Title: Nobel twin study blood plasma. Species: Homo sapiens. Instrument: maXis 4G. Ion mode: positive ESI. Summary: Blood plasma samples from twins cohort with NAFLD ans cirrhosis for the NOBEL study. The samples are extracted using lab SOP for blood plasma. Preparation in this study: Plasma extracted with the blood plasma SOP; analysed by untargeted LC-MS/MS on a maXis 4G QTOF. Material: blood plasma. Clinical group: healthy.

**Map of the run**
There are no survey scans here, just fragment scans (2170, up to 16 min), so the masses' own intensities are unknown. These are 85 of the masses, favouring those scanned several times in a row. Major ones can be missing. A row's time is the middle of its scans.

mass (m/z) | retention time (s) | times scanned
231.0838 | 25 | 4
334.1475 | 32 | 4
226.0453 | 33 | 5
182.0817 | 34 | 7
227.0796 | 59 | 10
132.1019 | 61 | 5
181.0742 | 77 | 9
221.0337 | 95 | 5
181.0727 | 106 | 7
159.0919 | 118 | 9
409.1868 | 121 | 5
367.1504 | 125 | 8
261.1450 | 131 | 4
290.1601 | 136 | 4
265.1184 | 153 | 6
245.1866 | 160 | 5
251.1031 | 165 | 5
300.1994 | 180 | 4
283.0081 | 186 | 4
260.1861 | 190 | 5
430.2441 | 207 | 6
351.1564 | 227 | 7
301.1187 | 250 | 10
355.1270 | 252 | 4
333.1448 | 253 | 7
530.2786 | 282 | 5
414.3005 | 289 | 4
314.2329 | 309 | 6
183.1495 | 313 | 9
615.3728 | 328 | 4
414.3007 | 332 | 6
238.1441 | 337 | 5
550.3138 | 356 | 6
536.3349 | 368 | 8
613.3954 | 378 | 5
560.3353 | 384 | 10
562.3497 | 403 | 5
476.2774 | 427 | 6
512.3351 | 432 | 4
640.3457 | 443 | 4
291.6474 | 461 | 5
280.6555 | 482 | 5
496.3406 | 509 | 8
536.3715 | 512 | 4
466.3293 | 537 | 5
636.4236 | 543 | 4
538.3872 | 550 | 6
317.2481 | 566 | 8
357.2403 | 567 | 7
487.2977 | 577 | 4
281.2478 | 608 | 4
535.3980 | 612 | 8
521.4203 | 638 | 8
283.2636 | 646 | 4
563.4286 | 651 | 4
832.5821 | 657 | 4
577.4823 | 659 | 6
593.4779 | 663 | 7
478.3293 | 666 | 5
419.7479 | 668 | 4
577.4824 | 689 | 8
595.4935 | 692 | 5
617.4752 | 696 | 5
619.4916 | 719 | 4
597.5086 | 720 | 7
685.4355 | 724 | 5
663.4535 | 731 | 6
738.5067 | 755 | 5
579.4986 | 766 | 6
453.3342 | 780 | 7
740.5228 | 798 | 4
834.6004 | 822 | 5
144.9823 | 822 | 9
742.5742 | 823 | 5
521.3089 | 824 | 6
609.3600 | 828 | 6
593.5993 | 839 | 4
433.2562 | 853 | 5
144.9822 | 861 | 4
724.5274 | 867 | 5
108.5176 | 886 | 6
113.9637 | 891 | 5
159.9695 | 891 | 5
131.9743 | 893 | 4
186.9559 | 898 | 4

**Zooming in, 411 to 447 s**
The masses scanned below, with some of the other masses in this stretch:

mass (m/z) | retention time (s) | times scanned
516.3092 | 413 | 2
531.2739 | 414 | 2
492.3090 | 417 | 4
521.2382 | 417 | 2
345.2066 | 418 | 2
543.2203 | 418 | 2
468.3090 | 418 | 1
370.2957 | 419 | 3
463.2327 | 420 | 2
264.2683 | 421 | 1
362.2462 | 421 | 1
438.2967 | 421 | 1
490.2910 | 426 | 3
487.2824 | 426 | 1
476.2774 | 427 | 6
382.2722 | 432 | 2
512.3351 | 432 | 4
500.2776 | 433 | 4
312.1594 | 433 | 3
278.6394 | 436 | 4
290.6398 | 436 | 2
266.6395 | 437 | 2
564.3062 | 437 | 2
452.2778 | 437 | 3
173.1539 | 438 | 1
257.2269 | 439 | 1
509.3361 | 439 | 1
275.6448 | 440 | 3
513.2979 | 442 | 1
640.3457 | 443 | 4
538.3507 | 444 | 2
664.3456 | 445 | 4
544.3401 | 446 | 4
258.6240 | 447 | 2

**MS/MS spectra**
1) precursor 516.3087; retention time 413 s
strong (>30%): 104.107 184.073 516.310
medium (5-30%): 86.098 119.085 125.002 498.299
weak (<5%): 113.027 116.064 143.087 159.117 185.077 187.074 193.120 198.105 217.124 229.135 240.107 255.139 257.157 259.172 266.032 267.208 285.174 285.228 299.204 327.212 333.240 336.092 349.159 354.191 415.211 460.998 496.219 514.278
lysophosphatidylcholine; LPC 18:4; C26H46NO7P; [M+H]+. The chain is known only by its carbons and double bonds.
Annotated peaks: 516.310 precursor | 498.299 C26H45NO6P+ (H2O lost) | 184.073 C5H15NO4P+ | 119.085 C9H11+ | 104.107 C5H14NO+

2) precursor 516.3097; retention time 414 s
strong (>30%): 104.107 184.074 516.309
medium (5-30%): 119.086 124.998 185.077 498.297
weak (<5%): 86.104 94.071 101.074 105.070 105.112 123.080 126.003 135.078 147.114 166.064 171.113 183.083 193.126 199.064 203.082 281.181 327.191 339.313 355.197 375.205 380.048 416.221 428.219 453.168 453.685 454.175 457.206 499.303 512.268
LPC 18:4, C26H46NO7P, [M+H]+; lysophosphatidylcholine by its class-specific fragments.
Annotated peaks: 516.309 precursor | 498.297 C26H45NO6P+ (H2O lost) | 428.219 C21H35NO6P+ (C5H12O lost) | 184.074 C5H15NO4P+ | 119.086 C9H11+ | 104.107 C5H14NO+

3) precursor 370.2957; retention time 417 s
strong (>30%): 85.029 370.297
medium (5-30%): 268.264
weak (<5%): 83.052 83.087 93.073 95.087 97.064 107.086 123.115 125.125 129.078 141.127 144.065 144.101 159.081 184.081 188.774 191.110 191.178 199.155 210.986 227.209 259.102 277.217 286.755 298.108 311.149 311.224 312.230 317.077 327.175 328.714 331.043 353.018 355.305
Lipid: CAR 14:1 (C21H39NO4, [M+H]+).
Annotated peaks: 370.297 precursor | 268.264 C17H34NO+ | 159.081 C11H11O+ | 141.127 C9H17O+ | 107.086 C8H11+ | 85.029 C4H5O2+

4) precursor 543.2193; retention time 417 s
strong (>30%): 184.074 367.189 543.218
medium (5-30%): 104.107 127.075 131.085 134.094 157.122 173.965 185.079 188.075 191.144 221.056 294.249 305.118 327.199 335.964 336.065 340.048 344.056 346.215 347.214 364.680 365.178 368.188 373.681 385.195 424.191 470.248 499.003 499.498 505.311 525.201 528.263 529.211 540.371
Fragments with one fitting formula: 157.122 C9H17O2+, 131.085 C10H11+, 104.107 C5H14NO+.

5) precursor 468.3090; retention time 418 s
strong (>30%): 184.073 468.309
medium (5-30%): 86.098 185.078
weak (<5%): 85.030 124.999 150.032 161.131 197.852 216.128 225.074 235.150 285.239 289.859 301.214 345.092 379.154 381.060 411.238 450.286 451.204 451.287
Composition C22H47NO7P+; not identified further. Likely class: Glycerophospholipids. A better scan would help confirm this.
Annotated peaks: 468.309 precursor | 184.073 C5H15NO4P+

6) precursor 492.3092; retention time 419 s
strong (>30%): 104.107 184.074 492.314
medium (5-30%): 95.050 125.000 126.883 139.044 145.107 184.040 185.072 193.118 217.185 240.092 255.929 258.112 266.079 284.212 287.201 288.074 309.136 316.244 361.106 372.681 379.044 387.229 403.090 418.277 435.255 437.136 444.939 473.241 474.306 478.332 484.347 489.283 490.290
lysophosphatidylcholine; LPC 16:2; C24H46NO7P; [M+H]+.
Annotated peaks: 492.314 precursor | 387.229 C20H36O5P+ | 266.079 C9H17NO6P+ | 258.112 C15H16NO3+ | 184.074 C5H15NO4P+ | 184.040 C11H6NO2+ | 125.000 C2H6O4P+ | 104.107 C5H14NO+ | 95.050 C6H7O+

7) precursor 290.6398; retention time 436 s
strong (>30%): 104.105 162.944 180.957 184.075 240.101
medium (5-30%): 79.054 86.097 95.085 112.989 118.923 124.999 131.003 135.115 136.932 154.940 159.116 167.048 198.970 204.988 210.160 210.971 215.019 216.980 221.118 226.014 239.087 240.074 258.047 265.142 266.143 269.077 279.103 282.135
Fragments with one fitting formula: 79.054 C6H7+.

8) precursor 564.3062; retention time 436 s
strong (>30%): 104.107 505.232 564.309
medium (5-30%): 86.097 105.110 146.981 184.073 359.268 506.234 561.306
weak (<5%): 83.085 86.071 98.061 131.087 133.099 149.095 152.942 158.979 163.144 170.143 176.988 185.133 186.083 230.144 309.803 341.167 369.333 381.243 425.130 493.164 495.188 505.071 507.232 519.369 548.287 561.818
Likely the lipid LPC 20:5 (C28H48NO7P, [M+Na]+).
Annotated peaks: 564.309 precursor | 505.232 C25H39NaO7P+ (C3H9N lost) | 381.243 C25H33O3+ | 359.268 C18H41NaO3P+ | 185.133 C14H17+ | 146.981 C2H5NaO4P+ | 104.107 C5H14NO+ | 86.097 C5H12N+

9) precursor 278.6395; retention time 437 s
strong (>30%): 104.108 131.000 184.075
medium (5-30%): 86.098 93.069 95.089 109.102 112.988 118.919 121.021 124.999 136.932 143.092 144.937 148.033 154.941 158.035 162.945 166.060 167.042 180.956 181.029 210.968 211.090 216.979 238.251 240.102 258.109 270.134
Not annotated.

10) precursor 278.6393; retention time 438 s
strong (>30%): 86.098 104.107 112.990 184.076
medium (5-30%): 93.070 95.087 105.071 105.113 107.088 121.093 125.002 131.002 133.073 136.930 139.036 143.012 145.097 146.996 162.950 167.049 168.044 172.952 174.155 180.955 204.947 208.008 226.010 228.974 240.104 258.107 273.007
Not annotated.

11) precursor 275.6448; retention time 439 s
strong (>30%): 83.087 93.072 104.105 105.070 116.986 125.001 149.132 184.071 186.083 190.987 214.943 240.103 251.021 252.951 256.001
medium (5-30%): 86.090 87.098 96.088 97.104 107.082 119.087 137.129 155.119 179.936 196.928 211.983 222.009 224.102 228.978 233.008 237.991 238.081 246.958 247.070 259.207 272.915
No annotation.

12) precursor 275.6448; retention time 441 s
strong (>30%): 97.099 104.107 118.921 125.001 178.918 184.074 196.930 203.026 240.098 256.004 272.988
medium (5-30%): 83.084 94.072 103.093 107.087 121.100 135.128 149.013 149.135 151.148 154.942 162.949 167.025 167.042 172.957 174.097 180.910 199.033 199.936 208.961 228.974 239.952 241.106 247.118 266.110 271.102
Unknown.

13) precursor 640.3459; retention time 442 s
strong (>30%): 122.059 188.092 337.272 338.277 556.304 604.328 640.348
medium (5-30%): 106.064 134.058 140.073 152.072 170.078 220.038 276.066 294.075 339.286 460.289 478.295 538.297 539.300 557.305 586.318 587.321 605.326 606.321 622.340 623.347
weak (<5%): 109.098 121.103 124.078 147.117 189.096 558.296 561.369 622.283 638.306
Tentative composition C29H55NO12P+. A better scan would help confirm this.

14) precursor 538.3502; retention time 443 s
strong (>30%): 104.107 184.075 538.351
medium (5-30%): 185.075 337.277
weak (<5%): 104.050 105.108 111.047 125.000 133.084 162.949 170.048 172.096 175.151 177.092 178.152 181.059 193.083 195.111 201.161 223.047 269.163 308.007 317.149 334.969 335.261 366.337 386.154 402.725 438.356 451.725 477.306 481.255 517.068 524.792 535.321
Tentative composition C26H53NO8P+. Another ion of the same compound would help confirm this.

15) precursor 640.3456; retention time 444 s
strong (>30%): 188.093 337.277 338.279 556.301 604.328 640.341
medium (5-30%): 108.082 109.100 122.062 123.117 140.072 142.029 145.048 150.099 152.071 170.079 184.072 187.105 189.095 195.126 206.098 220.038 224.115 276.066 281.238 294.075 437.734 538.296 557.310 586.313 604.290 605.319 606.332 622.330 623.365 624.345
Losses from the precursor: 3 H2O to 586.313. Fragments with one fitting formula: 123.117 C9H15+.

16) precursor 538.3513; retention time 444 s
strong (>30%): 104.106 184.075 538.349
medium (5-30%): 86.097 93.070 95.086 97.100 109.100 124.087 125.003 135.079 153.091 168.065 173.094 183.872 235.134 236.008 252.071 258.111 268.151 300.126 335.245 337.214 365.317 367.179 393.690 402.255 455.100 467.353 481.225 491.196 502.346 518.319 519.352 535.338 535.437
Composition C26H53NO8P+; not identified further.

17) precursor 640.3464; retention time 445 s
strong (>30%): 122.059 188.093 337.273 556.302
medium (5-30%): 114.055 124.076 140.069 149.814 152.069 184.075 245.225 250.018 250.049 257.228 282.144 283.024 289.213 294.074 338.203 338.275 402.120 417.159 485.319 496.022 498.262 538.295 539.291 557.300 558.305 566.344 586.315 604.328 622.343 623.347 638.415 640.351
Tentatively CCCCCC=CCC=CCCCCCCCC(=O)OCC(O)COP(=O)(O)OCCNCC1(O)OCC(O)C(O)C1O or a related isomer (C29H54NO12P, [M+H]+).

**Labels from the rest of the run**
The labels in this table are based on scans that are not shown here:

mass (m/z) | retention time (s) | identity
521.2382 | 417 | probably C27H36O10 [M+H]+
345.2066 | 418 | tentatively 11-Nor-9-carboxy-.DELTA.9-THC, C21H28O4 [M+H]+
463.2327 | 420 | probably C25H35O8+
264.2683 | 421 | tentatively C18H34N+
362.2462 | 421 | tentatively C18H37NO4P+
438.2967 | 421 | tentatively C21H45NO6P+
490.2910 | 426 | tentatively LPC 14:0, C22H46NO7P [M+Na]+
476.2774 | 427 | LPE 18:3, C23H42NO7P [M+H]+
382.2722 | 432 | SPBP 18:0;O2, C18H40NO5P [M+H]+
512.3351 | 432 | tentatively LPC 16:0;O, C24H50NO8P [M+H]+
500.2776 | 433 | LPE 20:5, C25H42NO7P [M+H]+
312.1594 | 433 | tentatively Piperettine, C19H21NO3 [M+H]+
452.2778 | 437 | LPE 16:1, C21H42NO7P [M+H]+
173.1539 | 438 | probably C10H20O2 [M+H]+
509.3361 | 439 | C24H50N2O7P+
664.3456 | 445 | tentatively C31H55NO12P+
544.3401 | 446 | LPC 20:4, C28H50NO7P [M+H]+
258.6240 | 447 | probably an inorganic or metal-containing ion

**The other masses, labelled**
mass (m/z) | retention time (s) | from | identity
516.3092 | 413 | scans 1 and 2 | LPC 18:4, C26H46NO7P [M+H]+
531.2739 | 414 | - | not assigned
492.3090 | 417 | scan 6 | LPC 16:2, C24H46NO7P [M+H]+
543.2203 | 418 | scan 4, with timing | probably [M+Na]+ of the molecule that gives 521.2382 (C27H36O10)
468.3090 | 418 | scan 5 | probably C22H47NO7P+
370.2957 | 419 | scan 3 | CAR 14:1, C21H39NO4 [M+H]+
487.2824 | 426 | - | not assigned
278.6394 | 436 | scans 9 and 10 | not assigned
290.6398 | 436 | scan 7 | not assigned
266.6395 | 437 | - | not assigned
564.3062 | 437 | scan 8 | likely LPC 20:5, C28H48NO7P [M+Na]+
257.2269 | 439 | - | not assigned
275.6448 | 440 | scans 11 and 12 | not assigned
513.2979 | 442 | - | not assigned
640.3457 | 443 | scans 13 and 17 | tentatively CCCCCC=CCC=CCCCCCCCC(=O)OCC(O)COP(=O)(O)OCCNCC1(O)OCC(O)C(O)C1O or an isomer, C29H54NO12P [M+H]+
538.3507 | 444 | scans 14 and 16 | tentatively C26H53NO8P+

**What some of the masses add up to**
- At 417 s, 2 masses probably come from one molecule, C27H36O10: 521.2382 [M+H]+ and 543.2203 [M+Na]+.